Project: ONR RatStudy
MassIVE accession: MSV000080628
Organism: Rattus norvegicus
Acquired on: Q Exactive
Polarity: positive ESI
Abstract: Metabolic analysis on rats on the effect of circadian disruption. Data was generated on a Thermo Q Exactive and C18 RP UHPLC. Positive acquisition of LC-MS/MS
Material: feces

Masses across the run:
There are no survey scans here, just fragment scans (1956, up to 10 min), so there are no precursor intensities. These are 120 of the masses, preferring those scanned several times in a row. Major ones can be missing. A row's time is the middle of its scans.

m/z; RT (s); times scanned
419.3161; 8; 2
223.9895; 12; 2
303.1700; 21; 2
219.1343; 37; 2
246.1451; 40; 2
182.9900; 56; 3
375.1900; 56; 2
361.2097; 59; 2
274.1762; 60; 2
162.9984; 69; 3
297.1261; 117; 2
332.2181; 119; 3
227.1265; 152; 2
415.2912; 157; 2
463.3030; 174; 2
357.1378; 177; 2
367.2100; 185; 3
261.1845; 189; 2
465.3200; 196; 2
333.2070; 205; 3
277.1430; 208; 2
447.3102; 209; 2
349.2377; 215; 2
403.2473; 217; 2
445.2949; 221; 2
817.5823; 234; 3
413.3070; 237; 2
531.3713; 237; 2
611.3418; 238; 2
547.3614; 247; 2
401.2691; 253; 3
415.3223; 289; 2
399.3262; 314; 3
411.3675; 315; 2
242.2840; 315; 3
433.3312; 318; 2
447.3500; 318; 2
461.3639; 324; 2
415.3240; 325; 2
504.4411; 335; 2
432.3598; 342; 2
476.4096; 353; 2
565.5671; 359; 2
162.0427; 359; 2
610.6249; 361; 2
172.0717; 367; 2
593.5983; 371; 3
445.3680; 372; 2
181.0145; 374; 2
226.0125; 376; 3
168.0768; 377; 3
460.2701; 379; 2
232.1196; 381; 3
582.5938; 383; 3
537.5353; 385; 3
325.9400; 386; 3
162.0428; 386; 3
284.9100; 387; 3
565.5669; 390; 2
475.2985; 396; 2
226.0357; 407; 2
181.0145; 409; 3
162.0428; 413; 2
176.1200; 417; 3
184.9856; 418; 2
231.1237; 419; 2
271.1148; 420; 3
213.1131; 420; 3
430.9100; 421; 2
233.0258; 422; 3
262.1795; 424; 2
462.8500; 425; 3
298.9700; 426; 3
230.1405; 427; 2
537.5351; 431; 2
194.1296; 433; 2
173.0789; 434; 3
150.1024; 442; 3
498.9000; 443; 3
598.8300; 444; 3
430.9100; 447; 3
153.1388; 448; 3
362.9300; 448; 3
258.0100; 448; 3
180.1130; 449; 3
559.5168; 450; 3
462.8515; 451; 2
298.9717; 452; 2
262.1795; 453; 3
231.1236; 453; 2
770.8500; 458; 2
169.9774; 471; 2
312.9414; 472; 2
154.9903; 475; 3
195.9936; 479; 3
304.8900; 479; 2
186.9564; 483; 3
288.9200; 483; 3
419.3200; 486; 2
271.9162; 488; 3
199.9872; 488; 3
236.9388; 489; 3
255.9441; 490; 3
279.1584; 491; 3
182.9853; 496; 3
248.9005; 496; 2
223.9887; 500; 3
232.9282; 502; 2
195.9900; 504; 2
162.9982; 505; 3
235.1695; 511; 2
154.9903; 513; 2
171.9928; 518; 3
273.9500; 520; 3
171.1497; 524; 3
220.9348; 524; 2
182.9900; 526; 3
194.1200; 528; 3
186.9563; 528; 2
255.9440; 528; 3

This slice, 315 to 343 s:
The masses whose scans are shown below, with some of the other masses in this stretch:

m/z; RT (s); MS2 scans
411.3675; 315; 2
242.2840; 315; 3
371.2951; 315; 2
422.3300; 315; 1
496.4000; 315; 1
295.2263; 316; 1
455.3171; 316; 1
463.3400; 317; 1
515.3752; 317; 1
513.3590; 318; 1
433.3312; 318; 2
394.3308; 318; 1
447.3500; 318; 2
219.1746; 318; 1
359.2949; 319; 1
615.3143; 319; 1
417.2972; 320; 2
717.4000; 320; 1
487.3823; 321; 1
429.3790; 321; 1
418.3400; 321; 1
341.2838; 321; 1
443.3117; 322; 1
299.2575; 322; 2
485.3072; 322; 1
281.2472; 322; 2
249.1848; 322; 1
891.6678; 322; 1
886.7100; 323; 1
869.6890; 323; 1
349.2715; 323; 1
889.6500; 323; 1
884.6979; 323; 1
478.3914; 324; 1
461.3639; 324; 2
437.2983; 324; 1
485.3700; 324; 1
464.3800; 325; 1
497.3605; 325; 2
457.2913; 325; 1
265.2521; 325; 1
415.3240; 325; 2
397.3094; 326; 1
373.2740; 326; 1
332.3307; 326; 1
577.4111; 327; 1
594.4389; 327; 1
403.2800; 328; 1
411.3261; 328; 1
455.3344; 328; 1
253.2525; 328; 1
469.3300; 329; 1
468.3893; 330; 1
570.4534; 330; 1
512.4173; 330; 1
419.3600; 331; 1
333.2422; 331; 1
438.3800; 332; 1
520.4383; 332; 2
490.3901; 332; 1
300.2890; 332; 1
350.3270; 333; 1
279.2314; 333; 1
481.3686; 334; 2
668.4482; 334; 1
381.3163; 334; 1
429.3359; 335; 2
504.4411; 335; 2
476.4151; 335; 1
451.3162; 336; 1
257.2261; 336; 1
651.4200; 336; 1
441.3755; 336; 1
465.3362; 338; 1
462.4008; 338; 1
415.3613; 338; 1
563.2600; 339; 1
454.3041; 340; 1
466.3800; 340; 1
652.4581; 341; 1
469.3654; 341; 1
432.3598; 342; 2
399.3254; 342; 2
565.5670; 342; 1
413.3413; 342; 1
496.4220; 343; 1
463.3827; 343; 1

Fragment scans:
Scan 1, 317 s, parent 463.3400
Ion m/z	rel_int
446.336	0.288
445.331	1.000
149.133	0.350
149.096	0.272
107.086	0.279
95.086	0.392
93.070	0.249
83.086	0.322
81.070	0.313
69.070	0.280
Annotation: The ion is C28H47O5+.
Annotated peaks:
  69.070 C5H9+
  81.070 C6H9+
  83.086 C6H11+
  93.070 C7H9+
  95.086 C7H11+
  107.086 C8H11+
  149.096 C10H13O+
  149.133 C11H17+
  445.331 C28H45O4+ (H2O lost)

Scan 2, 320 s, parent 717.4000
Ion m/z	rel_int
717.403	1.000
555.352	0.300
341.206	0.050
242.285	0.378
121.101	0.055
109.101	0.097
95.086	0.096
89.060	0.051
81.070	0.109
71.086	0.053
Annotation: Fragments with one fitting formula: 121.101 C9H13+, 109.101 C8H13+, 95.086 C7H11+, 89.060 C4H9O2+, 81.070 C6H9+, 71.086 C5H11+.

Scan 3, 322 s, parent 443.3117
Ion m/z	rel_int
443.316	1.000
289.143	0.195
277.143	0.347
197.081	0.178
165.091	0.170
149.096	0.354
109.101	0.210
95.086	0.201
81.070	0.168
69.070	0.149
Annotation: The ion is C28H43O4+.
Annotated peaks:
  69.070 C5H9+
  81.070 C6H9+
  95.086 C7H11+
  109.101 C8H13+
  149.096 C10H13O+
  165.091 C10H13O2+
  197.081 C10H13O4+
  277.143 C16H21O4+
  289.143 C17H21O4+
  443.316 C28H43O4+ (precursor)

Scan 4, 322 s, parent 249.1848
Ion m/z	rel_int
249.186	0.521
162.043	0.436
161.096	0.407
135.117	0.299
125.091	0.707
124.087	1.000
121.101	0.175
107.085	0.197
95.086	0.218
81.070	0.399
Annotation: C16H25O2+; most likely C16H24O2 as [M+H]+. No structure assigned.
Annotated peaks:
  81.070 C6H9+
  95.086 C7H11+
  107.085 C8H11+
  121.101 C9H13+
  135.117 C10H15+
  161.096 C11H13O+ (C5H12O lost)
  249.186 C16H25O2+ (precursor)

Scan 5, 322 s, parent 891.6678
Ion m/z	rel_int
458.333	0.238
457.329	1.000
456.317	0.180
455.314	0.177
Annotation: Tentative composition C54H92NaO8+. Likely class: Steroids and steroid derivatives.

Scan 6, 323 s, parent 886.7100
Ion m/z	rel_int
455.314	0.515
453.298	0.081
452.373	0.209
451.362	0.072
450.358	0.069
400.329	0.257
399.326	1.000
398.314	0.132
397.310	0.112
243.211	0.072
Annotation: C54H96NO8+; most likely C27H46O4 as [2M+NH4]+. No structure assigned. Another ion of the same compound would help confirm this.
Annotated peaks:
  243.211 C18H27+
  397.310 C27H41O2+
  399.326 C27H43O2+
  450.358 C27H48NO4+
  451.362 C24H51O7+
  452.373 C27H50NO4+
  453.298 C29H41O4+
  455.314 C29H43O4+

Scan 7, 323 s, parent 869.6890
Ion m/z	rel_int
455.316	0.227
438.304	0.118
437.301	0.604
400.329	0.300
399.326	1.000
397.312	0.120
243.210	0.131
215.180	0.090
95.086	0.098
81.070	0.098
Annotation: Comes out with scan 6, and the two masses fit one molecule, C27H46O4, as [2M+NH4]+ there and [2M+H]+ here. The ion is then C54H93O8+.
Annotated peaks:
  81.070 C6H9+
  95.086 C7H11+
  215.180 C16H23+
  243.210 C18H27+
  397.312 C27H41O2+
  399.326 C27H43O2+
  455.316 C29H43O4+

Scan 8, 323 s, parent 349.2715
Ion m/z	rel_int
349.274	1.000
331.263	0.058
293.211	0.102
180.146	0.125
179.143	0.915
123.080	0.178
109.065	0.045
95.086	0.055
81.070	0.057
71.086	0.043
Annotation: Tentative composition C22H37O3+.
Possible structures for C22H36O3 [M+H]+ (probability):
  0.09 CCCC=Cc1oc(CCCCCCCCCCC(=O)O)c(C)c1C
  0.07 12,15-Epoxy-13,14-dimethyleicosa-10,12,14-trienoic acid, CCCCCc1oc(C=CCCCCCCCCC(=O)O)c(C)c1C
  0.84 other
Annotated peaks:
  71.086 C5H11+
  81.070 C6H9+
  95.086 C7H11+
  109.065 C7H9O+
  123.080 C8H11O+
  179.143 C12H19O+
  293.211 C18H29O3+ (C4H8 lost)
  331.263 C22H35O2+ (H2O lost)
  349.274 C22H37O3+ (precursor)

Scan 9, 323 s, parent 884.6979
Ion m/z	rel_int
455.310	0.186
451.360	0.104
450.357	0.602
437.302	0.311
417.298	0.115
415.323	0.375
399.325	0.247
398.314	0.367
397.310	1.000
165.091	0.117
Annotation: Unknown.

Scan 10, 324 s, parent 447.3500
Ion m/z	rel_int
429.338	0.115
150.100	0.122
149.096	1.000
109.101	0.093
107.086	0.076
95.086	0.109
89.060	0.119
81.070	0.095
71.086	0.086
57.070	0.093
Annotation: Tentative composition C28H47O4+. This scan alone may not settle the call.
Annotated peaks:
  57.070 C4H9+
  71.086 C5H11+
  81.070 C6H9+
  95.086 C7H11+
  107.086 C8H11+
  109.101 C8H13+
  149.096 C10H13O+
  429.338 C28H45O3+ (H2O lost)

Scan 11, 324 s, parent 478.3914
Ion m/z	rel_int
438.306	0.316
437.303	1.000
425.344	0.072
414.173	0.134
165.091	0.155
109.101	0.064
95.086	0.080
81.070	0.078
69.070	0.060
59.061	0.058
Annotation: Tentative composition C29H52NO4+. This scan alone may not settle the call. Some main peaks are unassigned, so the spectrum may be mixed.

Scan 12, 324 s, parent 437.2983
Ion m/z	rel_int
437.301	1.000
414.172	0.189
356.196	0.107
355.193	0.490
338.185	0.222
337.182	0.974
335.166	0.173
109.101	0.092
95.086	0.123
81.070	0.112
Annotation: Fragments with one fitting formula: 109.101 C8H13+, 95.086 C7H11+, 81.070 C6H9+.

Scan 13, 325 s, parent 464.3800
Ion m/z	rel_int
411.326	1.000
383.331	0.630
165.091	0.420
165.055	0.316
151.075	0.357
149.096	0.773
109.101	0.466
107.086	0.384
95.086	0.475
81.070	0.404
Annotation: Fragments with one fitting formula: 109.101 C8H13+, 107.086 C8H11+, 95.086 C7H11+, 81.070 C6H9+.

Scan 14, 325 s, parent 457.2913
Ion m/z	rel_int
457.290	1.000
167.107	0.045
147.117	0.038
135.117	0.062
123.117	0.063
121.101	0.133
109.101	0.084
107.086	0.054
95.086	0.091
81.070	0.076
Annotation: Candidate ion formulas, none certain: C23H41N2O7+, score 0.56. Top candidate: [M+H]+ of C23H40N2O7. Under C23H41N2O7+: peaks explained: 167.107 C10H15O2+, 147.117 C11H15+, 135.117 C10H15+, 123.117 C9H15+, 121.101 C9H13+, 109.101 C8H13+, 107.086 C8H11+, 95.086 C7H11+, 81.070 C6H9+.

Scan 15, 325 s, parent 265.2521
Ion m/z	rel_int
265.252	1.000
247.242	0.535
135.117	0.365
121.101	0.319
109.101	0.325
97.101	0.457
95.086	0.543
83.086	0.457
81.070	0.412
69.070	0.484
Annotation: The ion is C18H33O+. Likely class: Fatty Acyls.
Annotated peaks:
  69.070 C5H9+
  81.070 C6H9+
  83.086 C6H11+
  95.086 C7H11+
  97.101 C7H13+
  109.101 C8H13+
  121.101 C9H13+
  135.117 C10H15+
  247.242 C18H31+ (H2O lost)
  265.252 C18H33O+ (precursor)

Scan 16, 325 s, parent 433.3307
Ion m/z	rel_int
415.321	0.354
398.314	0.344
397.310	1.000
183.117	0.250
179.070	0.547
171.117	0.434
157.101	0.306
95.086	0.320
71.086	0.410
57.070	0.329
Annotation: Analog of cholestan-6-oxo-3,5-diol (LMST01010126) (CC(C)CCCC(C)C1CCC2C3CC(=O)C4(O)CC(O)CCC4(C)C3CCC12C); mass difference +13.9793, +O -H2. Likely C27H44O4, observed as [M+H]+. The scaffold is a hypothesis.
Annotated peaks:
  57.070 C4H9+
  71.086 C5H11+
  95.086 C7H11+
  157.101 C12H13+
  171.117 C13H15+
  397.310 C27H41O2+ (2 H2O lost)
  415.321 C27H43O3+ (H2O lost)

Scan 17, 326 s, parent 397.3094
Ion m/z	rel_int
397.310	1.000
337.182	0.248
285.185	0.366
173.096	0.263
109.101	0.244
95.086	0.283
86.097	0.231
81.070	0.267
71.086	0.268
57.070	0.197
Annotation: Fragments with one fitting formula: 109.101 C8H13+, 95.086 C7H11+, 86.097 C5H12N+, 81.070 C6H9+, 71.086 C5H11+, 57.070 C4H9+. Possible markers: 86.097 (leucine or isoleucine immonium).

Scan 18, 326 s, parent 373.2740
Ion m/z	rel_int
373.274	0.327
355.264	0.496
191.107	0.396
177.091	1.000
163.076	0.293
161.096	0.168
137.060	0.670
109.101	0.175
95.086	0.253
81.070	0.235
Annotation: The ion is C24H37O3+.
Annotated peaks:
  81.070 C6H9+
  95.086 C7H11+
  109.101 C8H13+
  137.060 C8H9O2+
  161.096 C11H13O+
  163.076 C10H11O2+
  177.091 C11H13O2+
  191.107 C12H15O2+
  355.264 C24H35O2+ (H2O lost)
  373.274 C24H37O3+ (precursor)

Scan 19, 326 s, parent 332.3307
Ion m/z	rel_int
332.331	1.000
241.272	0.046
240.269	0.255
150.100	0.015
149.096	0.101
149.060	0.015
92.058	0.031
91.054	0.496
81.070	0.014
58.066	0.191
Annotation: Tentatively Benzyl-dimethyl-tetradecylammonium, CCCCCCCCCCCCCC[N+](C)(C)Cc1ccccc1 or a related isomer (C23H42N, [M]+). Likely class: Benzene and substituted derivatives.
Annotated peaks:
  58.066 C3H8N+
  91.054 C7H7+
  240.269 C16H34N+ (C7H8 lost)
  332.331 C23H42N+ (precursor)

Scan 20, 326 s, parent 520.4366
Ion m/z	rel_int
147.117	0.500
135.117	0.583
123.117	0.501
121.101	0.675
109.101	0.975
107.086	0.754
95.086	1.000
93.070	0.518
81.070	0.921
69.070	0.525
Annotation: Tentative composition C32H58NO4+. This scan alone may not settle the call.
Annotated peaks:
  69.070 C5H9+
  81.070 C6H9+
  93.070 C7H9+
  95.086 C7H11+
  107.086 C8H11+
  109.101 C8H13+
  121.101 C9H13+
  123.117 C9H15+
  135.117 C10H15+
  147.117 C11H15+

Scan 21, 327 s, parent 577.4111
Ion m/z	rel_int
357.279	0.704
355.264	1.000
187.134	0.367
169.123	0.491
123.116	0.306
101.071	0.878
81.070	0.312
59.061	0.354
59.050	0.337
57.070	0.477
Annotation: Tentative composition C34H57O7+.
Annotated peaks:
  57.070 C4H9+
  59.050 C3H7O+
  81.070 C6H9+
  123.116 C9H15+
  169.123 C10H17O2+
  187.134 C10H19O3+
  355.264 C24H35O2+
  357.279 C24H37O2+

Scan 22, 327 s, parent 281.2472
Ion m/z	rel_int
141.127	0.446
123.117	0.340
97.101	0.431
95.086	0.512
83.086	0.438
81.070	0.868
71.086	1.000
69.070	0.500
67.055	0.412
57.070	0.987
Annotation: The ion is C18H33O2+. Likely class: Fatty Acyls.
Annotated peaks:
  57.070 C4H9+
  67.055 C5H7+
  69.070 C5H9+
  71.086 C5H11+
  81.070 C6H9+
  83.086 C6H11+
  95.086 C7H11+
  97.101 C7H13+
  123.117 C9H15+
  141.127 C9H17O+

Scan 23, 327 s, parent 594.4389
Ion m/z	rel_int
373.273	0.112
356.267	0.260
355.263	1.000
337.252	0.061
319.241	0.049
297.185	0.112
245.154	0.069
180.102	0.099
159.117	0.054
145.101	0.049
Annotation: C34H60NO7+; most likely C34H56O7 as [M+NH4]+. No structure assigned. Some main peaks are unassigned, so the spectrum may be mixed.

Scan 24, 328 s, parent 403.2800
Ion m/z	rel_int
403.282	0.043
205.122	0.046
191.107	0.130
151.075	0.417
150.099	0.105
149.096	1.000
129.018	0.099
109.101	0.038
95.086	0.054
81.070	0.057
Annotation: Fragments with one fitting formula: 95.086 C7H11+, 81.070 C6H9+. Candidate ion formulas, none certain: C20H39N2O6+, score 0.44.

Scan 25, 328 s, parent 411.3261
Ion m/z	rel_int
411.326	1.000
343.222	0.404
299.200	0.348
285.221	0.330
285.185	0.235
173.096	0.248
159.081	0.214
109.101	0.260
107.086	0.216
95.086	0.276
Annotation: Fragments with one fitting formula: 109.101 C8H13+, 107.086 C8H11+, 95.086 C7H11+.

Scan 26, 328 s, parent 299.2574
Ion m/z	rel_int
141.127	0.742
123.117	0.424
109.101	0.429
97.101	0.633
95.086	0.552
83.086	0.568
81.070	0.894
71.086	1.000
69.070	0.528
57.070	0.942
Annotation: The ion is C18H35O3+. Likely class: Fatty Acyls.
Annotated peaks:
  57.070 C4H9+
  69.070 C5H9+
  71.086 C5H11+
  81.070 C6H9+
  83.086 C6H11+
  95.086 C7H11+
  97.101 C7H13+
  109.101 C8H13+
  123.117 C9H15+
  141.127 C9H17O+

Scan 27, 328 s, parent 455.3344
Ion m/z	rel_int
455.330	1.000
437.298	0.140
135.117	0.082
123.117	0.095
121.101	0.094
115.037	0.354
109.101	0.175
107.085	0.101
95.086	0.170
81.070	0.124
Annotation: Fragments with one fitting formula: 135.117 C10H15+, 123.117 C9H15+, 121.101 C9H13+, 109.101 C8H13+, 107.085 C8H11+, 95.086 C7H11+, 81.070 C6H9+.

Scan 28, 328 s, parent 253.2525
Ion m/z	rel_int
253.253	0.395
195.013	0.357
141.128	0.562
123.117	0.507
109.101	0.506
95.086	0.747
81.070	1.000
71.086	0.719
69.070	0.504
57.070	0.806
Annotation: The ion is C17H33O+. Likely class: Fatty Acyls.
Annotated peaks:
  57.070 C4H9+
  69.070 C5H9+
  71.086 C5H11+
  81.070 C6H9+
  95.086 C7H11+
  109.101 C8H13+
  123.117 C9H15+
  141.128 C9H17O+
  253.253 C17H33O+ (precursor)

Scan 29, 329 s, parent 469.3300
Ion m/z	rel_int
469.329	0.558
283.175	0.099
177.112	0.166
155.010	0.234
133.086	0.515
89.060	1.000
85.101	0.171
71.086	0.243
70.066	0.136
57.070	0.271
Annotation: Fragments with one fitting formula: 89.060 C4H9O2+, 85.101 C6H13+, 71.086 C5H11+, 70.066 C4H8N+, 57.070 C4H9+. Possible markers: 89.060 (polyethylene glycol unit).

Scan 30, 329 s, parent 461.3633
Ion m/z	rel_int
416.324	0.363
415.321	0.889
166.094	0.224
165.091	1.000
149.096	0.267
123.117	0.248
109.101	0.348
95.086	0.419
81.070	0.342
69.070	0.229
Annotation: The ion is C29H49O4+.
Annotated peaks:
  69.070 C5H9+
  81.070 C6H9+
  95.086 C7H11+
  109.101 C8H13+
  123.117 C9H15+
  149.096 C10H13O+
  165.091 C10H13O2+
  415.321 C27H43O3+ (C2H6O lost)

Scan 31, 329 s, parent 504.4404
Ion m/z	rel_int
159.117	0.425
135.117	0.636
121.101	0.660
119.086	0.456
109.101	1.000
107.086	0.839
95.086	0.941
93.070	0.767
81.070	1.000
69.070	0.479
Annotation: C32H58NO3+; most likely C32H54O3 as [M+NH4]+. No structure assigned.
Annotated peaks:
  69.070 C5H9+
  81.070 C6H9+
  93.070 C7H9+
  95.086 C7H11+
  107.086 C8H11+
  109.101 C8H13+
  119.086 C9H11+
  121.101 C9H13+
  135.117 C10H15+
  159.117 C12H15+

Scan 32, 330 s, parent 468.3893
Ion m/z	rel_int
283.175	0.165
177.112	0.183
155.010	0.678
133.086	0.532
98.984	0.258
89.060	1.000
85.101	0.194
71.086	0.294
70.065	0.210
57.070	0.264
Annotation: Tentative composition C24H54NO7+.
Annotated peaks:
  57.070 C4H9+
  71.086 C5H11+
  85.101 C6H13+
  283.175 C12H27O7+

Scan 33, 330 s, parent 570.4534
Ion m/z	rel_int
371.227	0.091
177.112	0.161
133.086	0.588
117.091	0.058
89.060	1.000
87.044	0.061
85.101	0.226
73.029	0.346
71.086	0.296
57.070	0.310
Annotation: C29H64NO9+; most likely C29H60O9 as [M+NH4]+. No structure assigned. Likely class: Organooxygen compounds.
Possible structures for C29H60O9 [M+NH4]+ (probability):
  0.22 CCCCCCCCCCCCCOCCOCCOCCOCCOCCOCCOCCOCCO
  0.15 CCCCCCCCCCCC(C)OCCOCCOCCOCCOCCOCCOCCOCCO
  0.63 other
Annotated peaks:
  57.070 C4H9+
  71.086 C5H11+
  73.029 C3H5O2+
  85.101 C6H13+
  87.044 C4H7O2+
  89.060 C4H9O2+
  117.091 C6H13O2+
  133.086 C6H13O3+
  177.112 C8H17O4+
  371.227 C16H35O9+

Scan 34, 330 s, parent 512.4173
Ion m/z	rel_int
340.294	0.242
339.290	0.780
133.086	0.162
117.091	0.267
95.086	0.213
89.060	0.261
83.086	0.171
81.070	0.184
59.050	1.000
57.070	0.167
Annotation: C26H58NO8+; most likely C26H54O8 as [M+NH4]+. No structure assigned. This scan alone may not settle the call.
Possible structures for C26H54O8 [M+NH4]+ (probability):
  0.48 Dodecylheptaglycol, CCCCCCCCCCCCOCCOCCOCCOCCOCCOCCOCCO
  0.52 other
Annotated peaks:
  57.070 C4H9+
  59.050 C3H7O+
  81.070 C6H9+
  83.086 C6H11+
  89.060 C4H9O2+
  95.086 C7H11+
  117.091 C6H13O2+
  133.086 C6H13O3+

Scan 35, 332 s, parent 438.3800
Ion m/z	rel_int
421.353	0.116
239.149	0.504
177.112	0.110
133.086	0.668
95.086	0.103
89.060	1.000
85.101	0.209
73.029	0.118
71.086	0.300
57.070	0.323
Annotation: C23H52NO6+; most likely C23H48O6 as [M+NH4]+. No structure assigned.
Possible structures for C23H48O6 [M+NH4]+ (probability):
  0.49 2-[2-[2-[2-(2-tridecoxyethoxy)ethoxy]ethoxy]ethoxy]ethanol, CCCCCCCCCCCCCOCCOCCOCCOCCOCCO
  0.51 other
Annotated peaks:
  57.070 C4H9+
  71.086 C5H11+
  73.029 C3H5O2+
  85.101 C6H13+
  95.086 C7H11+
  239.149 C10H23O6+
  421.353 C23H49O6+ (NH3 lost)

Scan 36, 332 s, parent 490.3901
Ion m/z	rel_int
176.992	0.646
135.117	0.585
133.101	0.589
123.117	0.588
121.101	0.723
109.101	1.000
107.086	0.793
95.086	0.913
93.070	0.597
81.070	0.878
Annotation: C30H52NO4+; most likely C30H48O4 as [M+NH4]+. No structure assigned. Likely class: Prenol lipids.
Annotated peaks:
  81.070 C6H9+
  93.070 C7H9+
  95.086 C7H11+
  107.086 C8H11+
  109.101 C8H13+
  121.101 C9H13+
  123.117 C9H15+
  133.101 C10H13+
  135.117 C10H15+

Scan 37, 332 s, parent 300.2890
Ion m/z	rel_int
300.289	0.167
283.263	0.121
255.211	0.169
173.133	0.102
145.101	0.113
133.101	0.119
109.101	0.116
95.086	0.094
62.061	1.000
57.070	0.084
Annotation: Fragments are those of a N-acylethanolamine. Mass fits NAE 16:0, C18H37NO2, as [M+H]+.
Annotated peaks:
  57.070 C4H9+
  62.061 C2H8NO+
  95.086 C7H11+
  109.101 C8H13+
  133.101 C10H13+
  283.263 C18H35O2+ (NH3 lost)
  300.289 C18H38NO2+ (precursor)

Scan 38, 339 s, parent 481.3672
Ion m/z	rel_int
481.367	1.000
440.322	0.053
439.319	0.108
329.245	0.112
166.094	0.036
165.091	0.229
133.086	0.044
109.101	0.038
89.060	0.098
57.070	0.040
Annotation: C30H50NaO3+; most likely C30H50O3 as [M+Na]+. No structure assigned.
Annotated peaks:
  57.070 C4H9+
  109.101 C8H13+
  165.091 C10H13O2+
  329.245 C20H34NaO2+
  439.319 C27H44NaO3+ (C3H6 lost)
  481.367 C30H50NaO3+ (precursor)

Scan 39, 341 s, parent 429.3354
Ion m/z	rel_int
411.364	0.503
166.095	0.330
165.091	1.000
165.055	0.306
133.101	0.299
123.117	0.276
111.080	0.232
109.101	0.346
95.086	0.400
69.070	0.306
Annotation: Tentative composition C28H45O3+.
Annotated peaks:
  69.070 C5H9+
  95.086 C7H11+
  109.101 C8H13+
  111.080 C7H11O+
  123.117 C9H15+
  133.101 C10H13+
  165.055 C9H9O3+
  165.091 C10H13O2+

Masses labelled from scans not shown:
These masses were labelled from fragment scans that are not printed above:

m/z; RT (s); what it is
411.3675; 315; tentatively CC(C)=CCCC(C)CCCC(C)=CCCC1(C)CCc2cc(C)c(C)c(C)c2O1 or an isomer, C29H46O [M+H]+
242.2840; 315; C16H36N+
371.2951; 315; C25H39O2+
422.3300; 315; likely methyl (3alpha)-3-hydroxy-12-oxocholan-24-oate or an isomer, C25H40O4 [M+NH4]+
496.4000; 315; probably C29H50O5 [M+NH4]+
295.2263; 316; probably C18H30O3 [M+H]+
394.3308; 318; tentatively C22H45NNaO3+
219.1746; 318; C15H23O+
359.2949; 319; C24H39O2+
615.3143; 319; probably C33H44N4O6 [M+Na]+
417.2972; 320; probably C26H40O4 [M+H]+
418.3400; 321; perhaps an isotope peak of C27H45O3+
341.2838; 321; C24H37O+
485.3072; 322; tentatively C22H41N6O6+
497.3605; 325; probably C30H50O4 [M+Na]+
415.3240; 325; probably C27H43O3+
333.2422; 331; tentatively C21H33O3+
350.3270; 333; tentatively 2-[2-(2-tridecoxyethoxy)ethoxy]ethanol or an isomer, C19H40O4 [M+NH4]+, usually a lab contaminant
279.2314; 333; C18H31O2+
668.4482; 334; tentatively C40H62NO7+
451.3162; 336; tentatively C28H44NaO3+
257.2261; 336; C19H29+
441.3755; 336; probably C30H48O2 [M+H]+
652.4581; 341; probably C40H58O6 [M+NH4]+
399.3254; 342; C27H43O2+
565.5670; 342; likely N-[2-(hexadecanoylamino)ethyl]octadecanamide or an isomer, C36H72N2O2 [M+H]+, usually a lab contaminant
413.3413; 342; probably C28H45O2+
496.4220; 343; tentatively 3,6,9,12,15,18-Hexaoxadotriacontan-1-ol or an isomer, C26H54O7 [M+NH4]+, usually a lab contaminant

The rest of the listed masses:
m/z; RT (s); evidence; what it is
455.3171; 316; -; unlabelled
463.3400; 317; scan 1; C28H47O5+
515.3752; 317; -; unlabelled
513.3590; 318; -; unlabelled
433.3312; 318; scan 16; probably C27H44O4 [M+H]+
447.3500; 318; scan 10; tentatively C28H47O4+
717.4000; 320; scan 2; unlabelled
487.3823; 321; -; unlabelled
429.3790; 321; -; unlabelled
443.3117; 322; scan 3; C28H43O4+
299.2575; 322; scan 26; C18H35O3+
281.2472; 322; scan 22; C18H33O2+
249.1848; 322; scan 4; probably C16H24O2 [M+H]+
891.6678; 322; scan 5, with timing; probably [2M+Na]+ of the molecule that gives 886.7100 (C27H46O4)
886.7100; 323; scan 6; probably C27H46O4 [2M+NH4]+
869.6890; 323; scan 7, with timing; probably [2M+H]+ of the molecule that gives 886.7100 (C27H46O4)
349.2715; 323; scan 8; tentatively C22H37O3+
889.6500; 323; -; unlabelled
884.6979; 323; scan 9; unlabelled
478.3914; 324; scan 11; tentatively C29H52NO4+ (the spectrum may be mixed)
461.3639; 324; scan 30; C29H49O4+
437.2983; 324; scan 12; unlabelled
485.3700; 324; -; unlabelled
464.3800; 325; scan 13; unlabelled
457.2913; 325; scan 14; unlabelled
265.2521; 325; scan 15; C18H33O+
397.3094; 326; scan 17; unlabelled
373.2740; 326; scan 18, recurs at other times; C24H37O3+ (perhaps background, or a peak's tail)
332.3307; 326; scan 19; tentatively Benzyl-dimethyl-tetradecylammonium or an isomer, C23H42N [M]+, usually a lab contaminant
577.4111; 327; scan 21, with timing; probably [M+H]+ of the molecule that gives 594.4389 (C34H56O7)
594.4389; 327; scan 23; probably C34H56O7 [M+NH4]+ (the spectrum may be mixed)
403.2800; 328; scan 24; unlabelled
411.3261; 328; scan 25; unlabelled
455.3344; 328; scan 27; unlabelled
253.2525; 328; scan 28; C17H33O+
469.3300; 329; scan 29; unlabelled
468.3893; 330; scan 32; tentatively C24H54NO7+
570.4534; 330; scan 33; probably C29H60O9 [M+NH4]+
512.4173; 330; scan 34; probably C26H54O8 [M+NH4]+
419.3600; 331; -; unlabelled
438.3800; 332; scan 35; probably C23H48O6 [M+NH4]+
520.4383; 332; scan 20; tentatively C32H58NO4+
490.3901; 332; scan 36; probably C30H48O4 [M+NH4]+
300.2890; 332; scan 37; NAE 16:0, C18H37NO2 [M+H]+
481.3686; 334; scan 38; probably C30H50O3 [M+Na]+
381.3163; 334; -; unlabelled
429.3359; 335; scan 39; tentatively C28H45O3+
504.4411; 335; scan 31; probably C32H54O3 [M+NH4]+
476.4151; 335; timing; probably [M+NH4]+ of the molecule that gives 481.3686 (C30H50O3)
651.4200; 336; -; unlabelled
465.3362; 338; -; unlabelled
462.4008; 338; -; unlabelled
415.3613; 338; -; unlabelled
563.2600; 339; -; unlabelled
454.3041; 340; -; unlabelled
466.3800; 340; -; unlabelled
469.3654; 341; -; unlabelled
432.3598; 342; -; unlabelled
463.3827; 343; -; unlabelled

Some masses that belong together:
- At 323 s, 3 masses probably come from one molecule, C27H46O4: 886.7100 [2M+NH4]+, 869.6890 [2M+H]+ and 891.6678 [2M+Na]+.
- At 327 s, 2 masses probably come from one molecule, C34H56O7: 594.4389 [M+NH4]+ and 577.4111 [M+H]+.
- At 334 s, 2 masses probably come from one molecule, C30H50O3: 481.3686 [M+Na]+ and 476.4151 [M+NH4]+.